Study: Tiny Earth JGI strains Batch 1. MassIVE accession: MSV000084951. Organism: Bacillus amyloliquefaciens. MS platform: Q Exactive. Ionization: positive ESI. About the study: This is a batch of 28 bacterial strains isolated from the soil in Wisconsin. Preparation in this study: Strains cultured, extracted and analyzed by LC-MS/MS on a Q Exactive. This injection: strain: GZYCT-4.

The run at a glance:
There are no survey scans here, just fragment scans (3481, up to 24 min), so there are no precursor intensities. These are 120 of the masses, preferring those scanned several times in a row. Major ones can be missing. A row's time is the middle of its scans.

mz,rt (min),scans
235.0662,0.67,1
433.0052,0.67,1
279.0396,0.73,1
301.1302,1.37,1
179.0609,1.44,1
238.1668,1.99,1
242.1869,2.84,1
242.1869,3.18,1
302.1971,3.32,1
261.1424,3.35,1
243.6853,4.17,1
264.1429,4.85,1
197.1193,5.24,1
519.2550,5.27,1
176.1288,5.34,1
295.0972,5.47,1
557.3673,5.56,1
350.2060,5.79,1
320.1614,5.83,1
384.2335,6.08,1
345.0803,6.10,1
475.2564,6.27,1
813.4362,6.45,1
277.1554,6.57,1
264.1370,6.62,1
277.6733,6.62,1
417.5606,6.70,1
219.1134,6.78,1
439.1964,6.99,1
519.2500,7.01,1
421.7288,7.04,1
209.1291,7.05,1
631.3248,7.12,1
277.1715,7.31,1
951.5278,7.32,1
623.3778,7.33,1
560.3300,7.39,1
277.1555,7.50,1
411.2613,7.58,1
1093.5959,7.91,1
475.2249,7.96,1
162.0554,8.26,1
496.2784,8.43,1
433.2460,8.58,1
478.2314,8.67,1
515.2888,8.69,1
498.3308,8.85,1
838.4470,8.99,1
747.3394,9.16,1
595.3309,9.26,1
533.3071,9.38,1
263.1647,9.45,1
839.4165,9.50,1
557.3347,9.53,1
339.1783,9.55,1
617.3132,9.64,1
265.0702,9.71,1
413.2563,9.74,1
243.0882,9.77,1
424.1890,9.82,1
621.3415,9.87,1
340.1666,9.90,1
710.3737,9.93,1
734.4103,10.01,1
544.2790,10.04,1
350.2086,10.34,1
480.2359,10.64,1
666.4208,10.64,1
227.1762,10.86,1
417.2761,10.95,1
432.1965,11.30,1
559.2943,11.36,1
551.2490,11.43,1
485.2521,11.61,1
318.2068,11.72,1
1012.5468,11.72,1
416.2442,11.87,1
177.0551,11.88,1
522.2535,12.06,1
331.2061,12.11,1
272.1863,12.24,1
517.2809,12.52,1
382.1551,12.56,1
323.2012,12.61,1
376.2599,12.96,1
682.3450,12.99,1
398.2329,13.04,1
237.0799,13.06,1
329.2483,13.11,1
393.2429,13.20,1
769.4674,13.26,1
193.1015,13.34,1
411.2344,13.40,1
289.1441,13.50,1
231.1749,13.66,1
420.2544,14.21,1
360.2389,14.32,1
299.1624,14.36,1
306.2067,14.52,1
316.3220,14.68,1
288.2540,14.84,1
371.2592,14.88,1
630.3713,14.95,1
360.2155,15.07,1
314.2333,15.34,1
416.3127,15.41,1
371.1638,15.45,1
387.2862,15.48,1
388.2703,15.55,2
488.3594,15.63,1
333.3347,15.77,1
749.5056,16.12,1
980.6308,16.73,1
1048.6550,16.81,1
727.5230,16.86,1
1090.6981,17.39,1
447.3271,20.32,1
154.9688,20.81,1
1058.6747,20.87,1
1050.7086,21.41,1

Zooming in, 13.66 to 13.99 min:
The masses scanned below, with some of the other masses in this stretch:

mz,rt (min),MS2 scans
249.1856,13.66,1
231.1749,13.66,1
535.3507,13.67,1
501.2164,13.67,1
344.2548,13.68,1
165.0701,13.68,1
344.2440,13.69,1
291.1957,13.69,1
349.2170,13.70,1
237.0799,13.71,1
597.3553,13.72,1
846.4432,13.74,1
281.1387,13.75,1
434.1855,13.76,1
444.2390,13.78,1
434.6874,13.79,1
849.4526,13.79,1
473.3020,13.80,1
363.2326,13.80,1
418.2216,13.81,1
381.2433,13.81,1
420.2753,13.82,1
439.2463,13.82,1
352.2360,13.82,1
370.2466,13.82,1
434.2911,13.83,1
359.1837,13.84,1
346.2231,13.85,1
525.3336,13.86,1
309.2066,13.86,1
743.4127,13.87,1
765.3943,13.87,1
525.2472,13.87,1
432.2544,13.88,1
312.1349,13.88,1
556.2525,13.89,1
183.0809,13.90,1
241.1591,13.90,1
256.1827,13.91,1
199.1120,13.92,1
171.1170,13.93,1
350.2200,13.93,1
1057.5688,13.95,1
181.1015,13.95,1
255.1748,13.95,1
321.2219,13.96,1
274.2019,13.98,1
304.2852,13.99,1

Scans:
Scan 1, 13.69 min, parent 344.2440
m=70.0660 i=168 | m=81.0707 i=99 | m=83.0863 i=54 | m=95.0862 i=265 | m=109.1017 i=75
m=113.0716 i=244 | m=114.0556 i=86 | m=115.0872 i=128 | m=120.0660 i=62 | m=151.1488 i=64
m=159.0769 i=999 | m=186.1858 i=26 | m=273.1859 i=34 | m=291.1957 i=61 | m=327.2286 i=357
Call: Best ion formula, uncertain: C18H34NO5+. Much of the strong signal is not assigned to this ion.

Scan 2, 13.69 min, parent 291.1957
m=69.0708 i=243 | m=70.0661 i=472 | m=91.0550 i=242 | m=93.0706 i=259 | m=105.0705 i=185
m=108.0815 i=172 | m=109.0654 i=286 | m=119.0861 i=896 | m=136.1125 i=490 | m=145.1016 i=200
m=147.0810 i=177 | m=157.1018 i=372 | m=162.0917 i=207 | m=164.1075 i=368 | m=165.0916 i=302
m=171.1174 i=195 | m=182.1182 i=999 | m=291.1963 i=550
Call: Fragments with one fitting formula: 171.1174 C13H15+, 157.1018 C12H13+, 145.1016 C11H13+, 119.0861 C9H11+, 109.0654 C7H9O+, 105.0705 C8H9+, 93.0706 C7H9+, 91.0550 C7H7+. Often a marker: 91.0550 (benzyl or tropylium); isomers are possible.

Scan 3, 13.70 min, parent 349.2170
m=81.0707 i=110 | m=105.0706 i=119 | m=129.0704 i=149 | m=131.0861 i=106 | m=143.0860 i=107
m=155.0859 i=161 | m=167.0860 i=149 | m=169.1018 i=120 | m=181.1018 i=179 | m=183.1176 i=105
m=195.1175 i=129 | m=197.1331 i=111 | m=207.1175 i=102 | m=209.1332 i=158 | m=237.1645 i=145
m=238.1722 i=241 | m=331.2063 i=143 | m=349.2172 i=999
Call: Ion formula C24H29O2+; adduct and structure open. (p = 0.99).
Peak formulas, by exact mass: 349.2172: precursor; 331.2063: C24H27O+ (loss of H2O); 238.1722: C18H22+•; 237.1645: C18H21+; 209.1332: C16H17+; 207.1175: C16H15+; 197.1331: C15H17+; 195.1175: C15H15+; 183.1176: C14H15+; 181.1018: C14H13+; 169.1018: C13H13+; 167.0860: C13H11+; 155.0859: C12H11+; 143.0860: C11H11+; 131.0861: C10H11+; 129.0704: C10H9+; 105.0706: C8H9+; 81.0707: C6H9+

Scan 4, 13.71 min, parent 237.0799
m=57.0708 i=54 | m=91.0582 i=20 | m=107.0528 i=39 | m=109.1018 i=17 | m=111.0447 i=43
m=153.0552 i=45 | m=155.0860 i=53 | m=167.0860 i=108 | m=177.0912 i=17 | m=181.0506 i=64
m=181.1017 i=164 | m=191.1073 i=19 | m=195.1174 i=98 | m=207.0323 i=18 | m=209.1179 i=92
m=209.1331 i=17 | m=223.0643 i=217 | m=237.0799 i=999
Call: Fragments with one fitting formula: 155.0860 C12H11+, 109.1018 C8H13+.

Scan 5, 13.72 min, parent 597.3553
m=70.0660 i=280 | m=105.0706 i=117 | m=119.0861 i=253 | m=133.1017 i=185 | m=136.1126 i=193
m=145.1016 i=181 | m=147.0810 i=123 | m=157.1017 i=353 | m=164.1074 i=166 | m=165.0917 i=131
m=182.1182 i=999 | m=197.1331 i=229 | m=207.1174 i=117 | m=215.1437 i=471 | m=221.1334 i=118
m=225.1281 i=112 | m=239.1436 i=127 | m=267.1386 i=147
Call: Best ion formula, uncertain: C34H49N2O7+. (p = 0.63).
Peak formulas, by exact mass: 267.1386: C18H19O2+; 239.1436: C17H19O+; 225.1281: C16H17O+; 221.1334: C17H17+; 215.1437: C15H19O+; 207.1174: C16H15+; 197.1331: C15H17+; 182.1182: C10H16NO2+; 165.0917: C10H13O2+; 164.1074: C10H14NO+; 157.1017: C12H13+; 147.0810: C10H11O+; 145.1016: C11H13+; 136.1126: C9H14N+; 133.1017: C10H13+; 119.0861: C9H11+; 105.0706: C8H9+; 70.0660: C4H8N+

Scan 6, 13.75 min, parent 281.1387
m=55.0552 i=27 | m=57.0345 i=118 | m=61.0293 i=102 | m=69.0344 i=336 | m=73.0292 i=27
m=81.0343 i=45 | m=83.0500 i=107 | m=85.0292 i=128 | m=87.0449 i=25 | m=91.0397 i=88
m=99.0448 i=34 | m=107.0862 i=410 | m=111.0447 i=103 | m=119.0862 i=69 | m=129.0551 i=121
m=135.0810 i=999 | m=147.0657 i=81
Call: Ion formula C15H21O5+; adduct and structure open. (p = 1.00).
Peak formulas, by exact mass: 147.0657: C6H11O4+; 135.0810: C9H11O+; 129.0551: C6H9O3+; 119.0862: C9H11+; 111.0447: C6H7O2+; 107.0862: C8H11+; 91.0397: C3H7O3+; 85.0292: C4H5O2+; 83.0500: C5H7O+; 81.0343: C5H5O+; 69.0344: C4H5O+; 61.0293: C2H5O2+; 57.0345: C3H5O+
Ranked candidates for C15H22O6 [M+H-H2O]+: 27% Cc1ccc(C2OC(CO)C(O)C(C(O)CO)O2)cc1C; 9% Cc1ccc(C2OCC(O)C(C(O)C(O)CO)O2)cc1C; 7% Cc1ccc(C2OCC(O)C(C(O)C(O)CO)O2)c(C)c1; 57% other

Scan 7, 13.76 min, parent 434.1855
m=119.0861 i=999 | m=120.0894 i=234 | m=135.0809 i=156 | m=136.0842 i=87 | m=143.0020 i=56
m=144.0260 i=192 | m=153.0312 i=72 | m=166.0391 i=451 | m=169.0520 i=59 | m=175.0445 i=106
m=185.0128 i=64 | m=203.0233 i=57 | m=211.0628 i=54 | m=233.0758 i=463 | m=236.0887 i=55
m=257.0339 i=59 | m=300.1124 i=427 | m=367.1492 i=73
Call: Fragments with one fitting formula: 169.0520 C9H5N4+, 135.0809 C9H11O+, 119.0861 C9H11+.

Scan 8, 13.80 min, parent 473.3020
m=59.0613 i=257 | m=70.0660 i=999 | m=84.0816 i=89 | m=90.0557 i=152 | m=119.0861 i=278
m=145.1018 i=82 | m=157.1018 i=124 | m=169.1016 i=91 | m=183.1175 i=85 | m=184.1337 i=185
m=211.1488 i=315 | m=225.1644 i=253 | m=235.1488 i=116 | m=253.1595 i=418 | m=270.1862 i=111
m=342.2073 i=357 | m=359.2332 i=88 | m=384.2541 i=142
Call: Fragments with one fitting formula: 169.1016 C13H13+, 157.1018 C12H13+, 145.1018 C11H13+, 119.0861 C9H11+, 90.0557 C3H8NO2+, 84.0816 C5H10N+.

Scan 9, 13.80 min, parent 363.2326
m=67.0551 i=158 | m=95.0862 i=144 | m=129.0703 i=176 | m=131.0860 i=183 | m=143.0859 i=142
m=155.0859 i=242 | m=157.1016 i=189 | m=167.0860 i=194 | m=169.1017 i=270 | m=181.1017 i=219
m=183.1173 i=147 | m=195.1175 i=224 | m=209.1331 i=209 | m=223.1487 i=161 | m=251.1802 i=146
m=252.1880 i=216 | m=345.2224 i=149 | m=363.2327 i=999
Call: Ion formula C25H31O2+; adduct and structure open. (p = 0.98).
Peak formulas, by exact mass: 363.2327: precursor; 345.2224: C25H29O+ (loss of H2O); 252.1880: C19H24+•; 251.1802: C19H23+; 223.1487: C17H19+; 209.1331: C16H17+; 195.1175: C15H15+; 183.1173: C14H15+; 181.1017: C14H13+; 169.1017: C13H13+; 167.0860: C13H11+; 157.1016: C12H13+; 155.0859: C12H11+; 143.0859: C11H11+; 131.0860: C10H11+; 129.0703: C10H9+; 95.0862: C7H11+; 67.0551: C5H7+

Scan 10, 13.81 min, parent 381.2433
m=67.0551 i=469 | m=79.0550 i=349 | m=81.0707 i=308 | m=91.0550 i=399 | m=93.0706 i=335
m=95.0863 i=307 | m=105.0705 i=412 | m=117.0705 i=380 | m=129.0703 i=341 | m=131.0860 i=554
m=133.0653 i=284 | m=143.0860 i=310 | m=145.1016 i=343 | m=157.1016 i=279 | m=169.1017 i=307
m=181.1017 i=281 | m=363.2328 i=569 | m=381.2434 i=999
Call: Ion formula C25H33O3+; adduct and structure open. (p = 0.97).
Peak formulas, by exact mass: 381.2434: precursor; 363.2328: C25H31O2+ (loss of H2O); 181.1017: C14H13+; 169.1017: C13H13+; 157.1016: C12H13+; 145.1016: C11H13+; 143.0860: C11H11+; 133.0653: C9H9O+; 131.0860: C10H11+; 129.0703: C10H9+; 117.0705: C9H9+; 105.0705: C8H9+; 95.0863: C7H11+; 93.0706: C7H9+; 91.0550: C7H7+; 81.0707: C6H9+; 79.0550: C6H7+; 67.0551: C5H7+

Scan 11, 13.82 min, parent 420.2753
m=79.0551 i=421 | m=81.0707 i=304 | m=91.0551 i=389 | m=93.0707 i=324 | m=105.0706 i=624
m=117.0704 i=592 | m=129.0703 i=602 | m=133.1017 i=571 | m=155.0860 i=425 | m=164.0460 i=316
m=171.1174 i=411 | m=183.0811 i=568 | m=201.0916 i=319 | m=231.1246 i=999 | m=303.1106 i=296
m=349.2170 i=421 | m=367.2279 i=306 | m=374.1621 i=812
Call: Tentatively Macrolactin A, CC1CCCC=CC=CC(O)CC(O)CC=CC=CC(O)CC=CC=CC(=O)O1 or a related isomer (C24H34O5, [M+NH4]+). (p = 0.50).
Peak formulas, by exact mass: 367.2279: C24H31O3+ (loss of 2 H2O + NH3); 349.2170: C24H29O2+; 231.1246: C11H19O5+; 201.0916: C13H13O2+; 183.0811: C13H11O+; 171.1174: C13H15+; 155.0860: C12H11+; 133.1017: C10H13+; 129.0703: C10H9+; 117.0704: C9H9+; 105.0706: C8H9+; 93.0707: C7H9+; 91.0551: C7H7+; 81.0707: C6H9+; 79.0551: C6H7+
Ranked candidates for C24H34O5 [M+NH4]+: 27% Macrolactin A, CC1CCCC=CC=CC(O)CC(O)CC=CC=CC(O)CC=CC=CC(=O)O1; 5% Macrolactin G, CC1CCCC=CC=CC(O)CC(O)CC=CC(O)C=CCC=CC=CC(=O)O1; 3% Macrolactin L, CC1CCCC(O)C=CC2C(O)CC(O)CC2C=CC=CCC=CC=CC(=O)O1; 65% other

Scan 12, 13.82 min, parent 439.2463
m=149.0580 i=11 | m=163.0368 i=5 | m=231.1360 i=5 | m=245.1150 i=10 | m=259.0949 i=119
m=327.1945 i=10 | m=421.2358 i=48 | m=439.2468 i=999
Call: Likely formula C25H36O5 ([M+Na]+, ion C25H36NaO5+). (p = 0.98).
Peak formulas, by exact mass: 439.2468: precursor; 421.2358: C25H34NaO4+ (loss of H2O); 327.1945: C19H28NaO3+; 259.0949: C13H16NaO4+; 245.1150: C13H18NaO3+; 231.1360: C13H20NaO2+; 163.0368: C7H8NaO3+; 149.0580: C7H10NaO2+
Ranked candidates for C25H36O5 [M+Na]+: 50% Macrolactin M, CCC1CCCC=CC=CC(O)CC(O)CC=CC=CC(O)CC=CC=CC(=O)O1; 50% other

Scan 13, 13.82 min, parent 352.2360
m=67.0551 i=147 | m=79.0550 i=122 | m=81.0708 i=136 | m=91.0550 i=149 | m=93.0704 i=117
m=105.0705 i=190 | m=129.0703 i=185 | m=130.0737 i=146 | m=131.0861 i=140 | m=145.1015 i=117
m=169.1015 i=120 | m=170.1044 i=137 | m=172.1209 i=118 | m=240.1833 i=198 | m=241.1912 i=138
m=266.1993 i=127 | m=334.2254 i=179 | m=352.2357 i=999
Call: Precursor loses H2O to 334.2254. Fragments with one fitting formula: 170.1044 C6H12N5O+, 169.1015 C13H13+, 145.1015 C11H13+, 131.0861 C10H11+, 129.0703 C10H9+, 105.0705 C8H9+, 93.0704 C7H9+, 91.0550 C7H7+, 79.0550 C6H7+. Often a marker: 91.0550 (benzyl or tropylium); isomers are possible.

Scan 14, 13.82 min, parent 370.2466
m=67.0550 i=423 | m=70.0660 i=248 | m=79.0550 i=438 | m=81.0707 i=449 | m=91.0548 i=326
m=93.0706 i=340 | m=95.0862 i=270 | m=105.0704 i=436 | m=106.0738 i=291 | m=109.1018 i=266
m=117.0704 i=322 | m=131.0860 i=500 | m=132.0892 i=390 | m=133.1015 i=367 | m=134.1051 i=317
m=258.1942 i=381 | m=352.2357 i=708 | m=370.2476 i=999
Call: Precursor loses H2O to 352.2357. Fragments with one fitting formula: 133.1015 C10H13+, 131.0860 C10H11+, 117.0704 C9H9+, 109.1018 C8H13+, 105.0704 C8H9+, 95.0862 C7H11+, 93.0706 C7H9+, 91.0548 C7H7+, 79.0550 C6H7+. Often a marker: 91.0548 (benzyl or tropylium); isomers are possible.

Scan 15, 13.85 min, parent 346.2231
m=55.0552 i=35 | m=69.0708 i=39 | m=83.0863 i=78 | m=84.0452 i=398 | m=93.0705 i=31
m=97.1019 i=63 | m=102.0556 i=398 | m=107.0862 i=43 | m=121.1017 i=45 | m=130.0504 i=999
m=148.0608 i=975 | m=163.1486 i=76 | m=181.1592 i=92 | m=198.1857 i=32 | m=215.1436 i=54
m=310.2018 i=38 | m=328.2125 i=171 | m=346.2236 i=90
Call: Likely formula C17H31NO6 ([M+H]+, ion C17H32NO6+). (p = 1.00).
Peak formulas, by exact mass: 346.2236: precursor; 328.2125: C17H30NO5+ (loss of H2O); 215.1436: C15H19O+; 181.1592: C12H21O+; 163.1486: C12H19+; 148.0608: C5H10NO4+; 130.0504: C5H8NO3+; 121.1017: C9H13+; 107.0862: C8H11+; 102.0556: C4H8NO2+; 97.1019: C7H13+; 84.0452: C4H6NO+; 83.0863: C6H11+

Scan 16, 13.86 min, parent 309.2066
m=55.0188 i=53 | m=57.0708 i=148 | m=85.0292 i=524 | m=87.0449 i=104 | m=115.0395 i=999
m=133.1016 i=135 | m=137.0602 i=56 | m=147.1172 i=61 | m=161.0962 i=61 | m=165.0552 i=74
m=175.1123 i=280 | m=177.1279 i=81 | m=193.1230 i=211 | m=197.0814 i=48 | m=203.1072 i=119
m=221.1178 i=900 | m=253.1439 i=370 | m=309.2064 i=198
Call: Ion formula C18H29O4+; adduct and structure open. (p = 0.97).
Peak formulas, by exact mass: 309.2064: precursor; 253.1439: C14H21O4+ (loss of C4H8); 221.1178: C13H17O3+ (loss of C5H12O); 197.0814: C10H13O4+; 193.1230: C12H17O2+; 177.1279: C12H17O+; 175.1123: C12H15O+; 165.0552: C9H9O3+; 161.0962: C11H13O+; 147.1172: C11H15+; 137.0602: C8H9O2+; 133.1016: C10H13+; 115.0395: C5H7O3+; 87.0449: C4H7O2+; 85.0292: C4H5O2+; 57.0708: C4H9+; 55.0188: C3H3O+

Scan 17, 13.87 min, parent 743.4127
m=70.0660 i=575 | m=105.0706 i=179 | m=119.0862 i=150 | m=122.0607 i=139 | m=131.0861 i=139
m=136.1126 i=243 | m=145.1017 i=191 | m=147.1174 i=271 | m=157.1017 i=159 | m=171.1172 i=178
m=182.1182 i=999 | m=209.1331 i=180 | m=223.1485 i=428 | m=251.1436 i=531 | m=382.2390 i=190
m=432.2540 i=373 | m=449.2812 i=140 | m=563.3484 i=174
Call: Tentatively CC(C=CC=CC=CCNC(=O)C(CC(C)C)OC1OC(CO)C(O)C(O)C1O)=CC=CC=C(C)C(O)CC(=O)NC(C)=CC=CC=CC(C)C(=O)O or a related isomer (C40H58N2O11, [M+H]+). (p = 0.52).
Peak formulas, by exact mass: 563.3484: C34H47N2O5+; 449.2812: C28H37N2O3+; 432.2540: C28H34NO3+; 382.2390: C24H32NO3+; 251.1436: C18H19O+; 223.1485: C17H19+; 209.1331: C16H17+; 182.1182: C10H16NO2+; 171.1172: C13H15+; 157.1017: C12H13+; 147.1174: C11H15+; 145.1017: C11H13+; 136.1126: C9H14N+; 131.0861: C10H11+; 122.0607: C7H8NO+; 119.0862: C9H11+; 105.0706: C8H9+; 70.0660: C4H8N+
Ranked candidates for C40H58N2O11 [M+H]+: 35% CC(C=CC=CC=CCNC(=O)C(CC(C)C)OC1OC(CO)C(O)C(O)C1O)=CC=CC=C(C)C(O)CC(=O)NC(C)=CC=CC=CC(C)C(=O)O; 8% CC(C=CC=CC=CCNC(=O)C(O)CC(C)C)=CC=CC=C(C)C(O)CC(=O)NC(C)=CC=CC=CC(C)C(=O)OC1OC(CO)C(O)C(O)C1O; 57% other

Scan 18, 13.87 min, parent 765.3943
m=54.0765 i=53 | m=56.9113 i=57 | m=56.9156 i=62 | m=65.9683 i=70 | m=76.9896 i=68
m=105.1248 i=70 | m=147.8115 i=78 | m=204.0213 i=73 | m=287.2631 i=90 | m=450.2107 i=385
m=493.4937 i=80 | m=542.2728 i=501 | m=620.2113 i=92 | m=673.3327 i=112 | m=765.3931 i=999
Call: Comes out with scan 17, and the two masses fit one molecule, C40H58N2O11, as [M+H]+ there and [M+Na]+ here. Tentatively CC(C=CC=CC=CCNC(=O)C(CC(C)C)OC1OC(CO)C(O)C(O)C1O)=CC=CC=C(C)C(O)CC(=O)NC(C)=CC=CC=CC(C)C(=O)O or a related isomer (C40H58N2O11, [M+Na]+). Another ion of the same compound would help confirm this. (p = 0.51).
Peak formulas, by exact mass: 765.3931: precursor; 673.3327: C33H50N2NaO11+ (loss of C7H8); 450.2107: C21H33NNaO8+

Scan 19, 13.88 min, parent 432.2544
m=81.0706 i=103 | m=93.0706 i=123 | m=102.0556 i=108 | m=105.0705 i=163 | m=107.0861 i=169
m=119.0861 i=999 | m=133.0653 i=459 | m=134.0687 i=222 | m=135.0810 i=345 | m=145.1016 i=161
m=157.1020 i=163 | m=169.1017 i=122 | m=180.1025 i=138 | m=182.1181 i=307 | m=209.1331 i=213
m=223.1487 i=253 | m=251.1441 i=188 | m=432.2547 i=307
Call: Best ion formula, uncertain: C28H34NO3+. (p = 0.76).
Peak formulas, by exact mass: 432.2547: precursor; 251.1441: C18H19O+; 223.1487: C17H19+; 209.1331: C16H17+; 182.1181: C10H16NO2+; 180.1025: C10H14NO2+; 169.1017: C13H13+; 157.1020: C12H13+; 145.1016: C11H13+; 135.0810: C9H11O+; 133.0653: C9H9O+; 119.0861: C9H11+; 107.0861: C8H11+; 105.0705: C8H9+; 102.0556: C4H8NO2+; 93.0706: C7H9+; 81.0706: C6H9+

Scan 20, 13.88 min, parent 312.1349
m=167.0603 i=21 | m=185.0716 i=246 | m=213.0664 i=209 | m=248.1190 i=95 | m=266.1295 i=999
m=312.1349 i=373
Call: Likely formula C17H17N3O3 ([M+H]+, ion C17H18N3O3+). (p = 1.00).
Peak formulas, by exact mass: 312.1349: precursor; 266.1295: C16H16N3O+ (loss of CH2O2); 248.1190: C16H14N3+ (loss of CH2O2 + H2O); 213.0664: C12H9N2O2+ (loss of C5H9NO); 185.0716: C11H9N2O+
Ranked candidates for C17H17N3O3 [M+H]+: 31% CC(C)C(NC(=O)c1cc2c(cn1)[nH]c1ccccc12)C(=O)O; 9% CC(C)C(NC(=O)c1nccc2c1[nH]c1ccccc12)C(=O)O (in silico); 60% other

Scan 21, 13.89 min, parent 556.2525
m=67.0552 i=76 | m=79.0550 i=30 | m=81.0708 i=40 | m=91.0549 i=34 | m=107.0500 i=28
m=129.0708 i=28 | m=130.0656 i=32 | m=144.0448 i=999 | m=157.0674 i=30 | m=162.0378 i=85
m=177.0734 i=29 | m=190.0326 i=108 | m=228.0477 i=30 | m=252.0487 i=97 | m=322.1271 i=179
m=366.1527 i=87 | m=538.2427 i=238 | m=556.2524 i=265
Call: Precursor loses H2O to 538.2427.

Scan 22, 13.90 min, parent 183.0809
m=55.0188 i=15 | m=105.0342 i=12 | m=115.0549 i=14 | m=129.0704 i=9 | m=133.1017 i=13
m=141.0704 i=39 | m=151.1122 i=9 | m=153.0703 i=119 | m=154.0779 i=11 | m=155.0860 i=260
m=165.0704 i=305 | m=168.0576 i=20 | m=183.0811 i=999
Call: Ion formula C13H11O+; adduct and structure open. (p = 1.00).
Peak formulas, by exact mass: 183.0811: precursor; 165.0704: C13H9+ (loss of H2O); 155.0860: C12H11+ (loss of CO); 153.0703: C12H9+ (loss of CH2O); 141.0704: C11H9+ (loss of C2H2O); 115.0549: C9H7+ (loss of C4H4O); 55.0188: C3H3O+

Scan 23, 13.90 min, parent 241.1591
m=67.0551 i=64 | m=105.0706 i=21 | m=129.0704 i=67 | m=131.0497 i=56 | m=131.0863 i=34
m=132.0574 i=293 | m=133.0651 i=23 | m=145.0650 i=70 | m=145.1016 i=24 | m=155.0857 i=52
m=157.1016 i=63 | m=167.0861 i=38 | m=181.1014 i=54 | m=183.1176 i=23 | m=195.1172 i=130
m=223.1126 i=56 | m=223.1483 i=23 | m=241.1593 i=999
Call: Best ion formula, uncertain: C17H21O+. (p = 0.78).
Peak formulas, by exact mass: 241.1593: precursor; 223.1483: C17H19+ (loss of H2O); 195.1172: C15H15+ (loss of C2H6O); 183.1176: C14H15+ (loss of C3H6O); 181.1014: C14H13+ (loss of C3H8O); 167.0861: C13H11+ (loss of C4H10O); 157.1016: C12H13+ (loss of C5H8O); 155.0857: C12H11+ (loss of C5H10O); 145.1016: C11H13+ (loss of C6H8O); 145.0650: C10H9O+ (loss of C7H12); 133.0651: C9H9O+; 132.0574: C9H8O+•; 131.0863: C10H11+; 131.0497: C9H7O+; 129.0704: C10H9+; 105.0706: C8H9+; 67.0551: C5H7+

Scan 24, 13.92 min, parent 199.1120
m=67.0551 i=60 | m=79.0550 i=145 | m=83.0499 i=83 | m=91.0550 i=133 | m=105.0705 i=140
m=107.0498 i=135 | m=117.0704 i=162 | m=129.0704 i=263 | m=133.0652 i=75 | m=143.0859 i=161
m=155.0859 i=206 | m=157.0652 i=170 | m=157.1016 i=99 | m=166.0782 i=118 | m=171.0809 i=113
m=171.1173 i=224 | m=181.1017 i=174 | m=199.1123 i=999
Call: Ion formula C14H15O+; adduct and structure open. (p = 1.00).
Peak formulas, by exact mass: 199.1123: precursor; 181.1017: C14H13+ (loss of H2O); 171.1173: C13H15+ (loss of CO); 171.0809: C12H11O+ (loss of C2H4); 166.0782: C13H10+•; 157.1016: C12H13+ (loss of C2H2O); 157.0652: C11H9O+ (loss of C3H6); 155.0859: C12H11+ (loss of C2H4O); 143.0859: C11H11+ (loss of C3H4O); 133.0652: C9H9O+ (loss of C5H6); 129.0704: C10H9+ (loss of C4H6O); 117.0704: C9H9+ (loss of C5H6O); 107.0498: C7H7O+ (loss of C7H8); 105.0705: C8H9+ (loss of C6H6O); 91.0550: C7H7+; 83.0499: C5H7O+; 79.0550: C6H7+; 67.0551: C5H7+

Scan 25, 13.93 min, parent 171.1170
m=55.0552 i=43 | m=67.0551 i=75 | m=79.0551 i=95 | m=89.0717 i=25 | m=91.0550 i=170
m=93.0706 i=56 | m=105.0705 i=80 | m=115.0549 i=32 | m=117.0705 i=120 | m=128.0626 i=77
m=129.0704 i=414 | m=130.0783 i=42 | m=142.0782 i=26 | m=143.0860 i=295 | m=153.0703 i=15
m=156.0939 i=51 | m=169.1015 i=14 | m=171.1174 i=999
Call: Ion formula C13H15+; adduct and structure open. (p = 0.99).
Peak formulas, by exact mass: 171.1174: precursor; 156.0939: C12H12+•; 143.0860: C11H11+ (loss of C2H4); 130.0783: C10H10+•; 129.0704: C10H9+ (loss of C3H6); 128.0626: C10H8+•; 117.0705: C9H9+ (loss of C4H6); 115.0549: C9H7+ (loss of C4H8); 105.0705: C8H9+ (loss of C5H6); 93.0706: C7H9+ (loss of C6H6); 91.0550: C7H7+ (loss of C6H8); 79.0551: C6H7+ (loss of C7H8); 67.0551: C5H7+; 55.0552: C4H7+

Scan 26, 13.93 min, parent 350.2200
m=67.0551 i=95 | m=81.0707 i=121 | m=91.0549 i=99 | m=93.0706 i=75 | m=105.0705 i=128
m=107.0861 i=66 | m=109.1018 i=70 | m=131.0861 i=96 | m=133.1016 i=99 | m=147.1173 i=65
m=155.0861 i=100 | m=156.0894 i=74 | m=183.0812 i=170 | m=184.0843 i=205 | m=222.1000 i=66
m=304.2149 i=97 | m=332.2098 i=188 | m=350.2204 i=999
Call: Precursor loses H2O to 332.2098, CH2O2 to 304.2149. Fragments with one fitting formula: 155.0861 C12H11+, 147.1173 C11H15+, 133.1016 C10H13+, 131.0861 C10H11+, 109.1018 C8H13+, 107.0861 C8H11+, 105.0705 C8H9+, 93.0706 C7H9+, 91.0549 C7H7+, 81.0707 C6H9+. Often a marker: 91.0549 (benzyl or tropylium); isomers are possible.

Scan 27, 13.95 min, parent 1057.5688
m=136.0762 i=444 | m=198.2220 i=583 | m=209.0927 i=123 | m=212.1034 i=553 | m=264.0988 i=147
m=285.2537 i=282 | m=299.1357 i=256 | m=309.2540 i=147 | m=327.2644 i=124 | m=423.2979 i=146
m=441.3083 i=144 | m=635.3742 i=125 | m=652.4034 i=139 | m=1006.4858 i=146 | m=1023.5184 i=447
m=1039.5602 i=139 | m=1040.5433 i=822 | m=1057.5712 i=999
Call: Likely formula C49H76N12O14 ([M+H]+, ion C49H77N12O14+). (p = 0.96). Likely class: Carboxylic acids and derivatives.
Peak formulas, by exact mass: 1057.5712: precursor; 1040.5433: C49H74N11O14+ (loss of NH3); 1039.5602: C49H75N12O13+ (loss of H2O); 309.2540: C18H33N2O2+; 264.0988: C12H14N3O4+; 212.1034: C9H14N3O3+; 209.0927: C10H13N2O3+; 198.2220: C13H28N+; 136.0762: C8H10NO+
Ranked candidates for C49H76N12O14 [M+H]+: 17% Iturin A-4, CC(C)CCCCCCCCCC1CC(O)=NC(CC(N)=O)C(O)=NC(Cc2ccc(O)cc2)C(O)=NC(CC(N)=O)C(O)=NC(CCC(N)=O)C(=O)N2CCCC2C(O)=NC(CC(N)=O)C(O)=NC(CO)C(O)=N1; 4% C-15 iturin A, CCC(C)CCCCCCCCC1CC(=O)NC(CC(N)=O)C(=O)NC(Cc2ccc(O)cc2)C(=O)NC(CC(N)=O)C(=O)NC(CCC(N)=O)C(=O)N2CCCC2C(=O)NC(CC(N)=O)C(=O)NC(CO)C(=O)N1; 79% other

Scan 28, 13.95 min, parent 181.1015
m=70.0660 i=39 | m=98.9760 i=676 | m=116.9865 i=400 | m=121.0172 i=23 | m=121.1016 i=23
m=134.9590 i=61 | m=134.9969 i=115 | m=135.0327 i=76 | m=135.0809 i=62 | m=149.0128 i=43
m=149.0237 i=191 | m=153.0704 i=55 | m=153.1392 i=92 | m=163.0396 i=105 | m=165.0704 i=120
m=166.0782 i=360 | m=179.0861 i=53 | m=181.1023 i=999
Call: Ion formula C14H13+; adduct and structure open. Another ion of the same compound would help confirm this. Much of the strong signal is not assigned to this ion.

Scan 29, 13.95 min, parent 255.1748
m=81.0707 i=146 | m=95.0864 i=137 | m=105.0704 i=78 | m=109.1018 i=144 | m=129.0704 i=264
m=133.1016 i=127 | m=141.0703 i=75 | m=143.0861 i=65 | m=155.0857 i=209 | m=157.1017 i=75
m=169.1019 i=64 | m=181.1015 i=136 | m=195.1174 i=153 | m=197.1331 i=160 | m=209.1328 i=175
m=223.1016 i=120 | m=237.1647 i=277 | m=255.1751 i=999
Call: Ion formula C18H23O+; adduct and structure open. (p = 0.97).
Peak formulas, by exact mass: 255.1751: precursor; 237.1647: C18H21+ (loss of H2O); 209.1328: C16H17+ (loss of C2H6O); 197.1331: C15H17+ (loss of C3H6O); 195.1174: C15H15+ (loss of C3H8O); 181.1015: C14H13+ (loss of C4H10O); 169.1019: C13H13+ (loss of C5H10O); 157.1017: C12H13+ (loss of C6H10O); 155.0857: C12H11+; 143.0861: C11H11+; 141.0703: C11H9+; 133.1016: C10H13+; 129.0704: C10H9+; 109.1018: C8H13+; 105.0704: C8H9+; 95.0864: C7H11+; 81.0707: C6H9+

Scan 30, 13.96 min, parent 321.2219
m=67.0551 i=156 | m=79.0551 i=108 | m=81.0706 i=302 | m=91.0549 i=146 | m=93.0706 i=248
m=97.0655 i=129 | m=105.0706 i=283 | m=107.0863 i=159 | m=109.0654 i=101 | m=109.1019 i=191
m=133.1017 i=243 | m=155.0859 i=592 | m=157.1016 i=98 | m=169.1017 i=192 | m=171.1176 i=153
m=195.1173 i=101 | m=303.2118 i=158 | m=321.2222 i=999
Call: Best ion formula, uncertain: C23H29O+. (p = 0.76).
Peak formulas, by exact mass: 321.2222: precursor; 303.2118: C23H27+ (loss of H2O); 195.1173: C15H15+; 171.1176: C13H15+; 169.1017: C13H13+; 157.1016: C12H13+; 155.0859: C12H11+; 133.1017: C10H13+; 109.1019: C8H13+; 109.0654: C7H9O+; 107.0863: C8H11+; 105.0706: C8H9+; 97.0655: C6H9O+; 93.0706: C7H9+; 91.0549: C7H7+; 81.0706: C6H9+; 79.0551: C6H7+; 67.0551: C5H7+

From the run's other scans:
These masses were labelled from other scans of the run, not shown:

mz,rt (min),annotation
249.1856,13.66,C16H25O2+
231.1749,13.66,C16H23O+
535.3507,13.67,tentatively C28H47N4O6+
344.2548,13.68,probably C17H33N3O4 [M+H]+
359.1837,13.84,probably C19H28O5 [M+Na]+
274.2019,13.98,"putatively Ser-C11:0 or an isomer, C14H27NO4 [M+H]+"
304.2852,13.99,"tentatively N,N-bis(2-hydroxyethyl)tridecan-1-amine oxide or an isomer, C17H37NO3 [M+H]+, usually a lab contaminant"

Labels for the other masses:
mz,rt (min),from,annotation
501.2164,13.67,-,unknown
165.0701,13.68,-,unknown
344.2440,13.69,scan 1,tentatively C18H34NO5+ (the spectrum may be mixed)
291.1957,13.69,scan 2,unknown
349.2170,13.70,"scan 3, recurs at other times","C24H29O2+ (perhaps background, or a peak's tail)"
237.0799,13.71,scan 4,unknown
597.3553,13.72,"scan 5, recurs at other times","tentatively C34H49N2O7+ (perhaps background, or a peak's tail)"
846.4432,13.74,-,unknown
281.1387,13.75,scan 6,C15H21O5+
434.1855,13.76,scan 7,unknown
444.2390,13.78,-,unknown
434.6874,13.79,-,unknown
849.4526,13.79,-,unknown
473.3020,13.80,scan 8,unknown
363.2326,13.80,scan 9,C25H31O2+
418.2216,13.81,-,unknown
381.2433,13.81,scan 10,C25H33O3+
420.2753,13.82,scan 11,"tentatively Macrolactin A or an isomer, C24H34O5 [M+NH4]+"
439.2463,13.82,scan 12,probably C25H36O5 [M+Na]+
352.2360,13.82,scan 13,unknown
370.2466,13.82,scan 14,unknown
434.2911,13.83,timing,probably [M+NH4]+ of the molecule that gives 439.2463 (C25H36O5)
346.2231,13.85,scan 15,probably C17H31NO6 [M+H]+
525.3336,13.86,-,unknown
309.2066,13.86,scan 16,C18H29O4+
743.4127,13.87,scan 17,"tentatively CC(C=CC=CC=CCNC(=O)C(CC(C)C)OC1OC(CO)C(O)C(O)C1O)=CC=CC=C(C)C(O)CC(=O)NC(C)=CC=CC=CC(C)C(=O)O or an isomer, C40H58N2O11 [M+H]+"
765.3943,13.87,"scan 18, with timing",probably [M+Na]+ of the molecule that gives 743.4127 (C40H58N2O11)
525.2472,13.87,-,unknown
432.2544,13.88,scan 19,tentatively C28H34NO3+
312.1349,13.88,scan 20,probably C17H17N3O3 [M+H]+
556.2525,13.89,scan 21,unknown
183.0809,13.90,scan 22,C13H11O+
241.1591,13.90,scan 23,tentatively C17H21O+
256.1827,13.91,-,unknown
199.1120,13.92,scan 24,C14H15O+
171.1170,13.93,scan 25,C13H15+
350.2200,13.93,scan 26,unknown
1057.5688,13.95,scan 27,probably C49H76N12O14 [M+H]+
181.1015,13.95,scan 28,probably C14H13+ (the spectrum may be mixed)
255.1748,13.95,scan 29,C18H23O+
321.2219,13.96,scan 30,tentatively C23H29O+

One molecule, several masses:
- At 13.82 min, 2 masses probably come from one molecule, C25H36O5: 439.2463 [M+Na]+ and 434.2911 [M+NH4]+.
- At 13.87 min, 2 masses probably come from one molecule, tentatively CC(C=CC=CC=CCNC(=O)C(CC(C)C)OC1OC(CO)C(O)C(O)C1O)=CC=CC=C(C)C(O)CC(=O)NC(C)=CC=CC=CC(C)C(=O)O or an isomer (C40H58N2O11): 743.4127 [M+H]+ and 765.3943 [M+Na]+.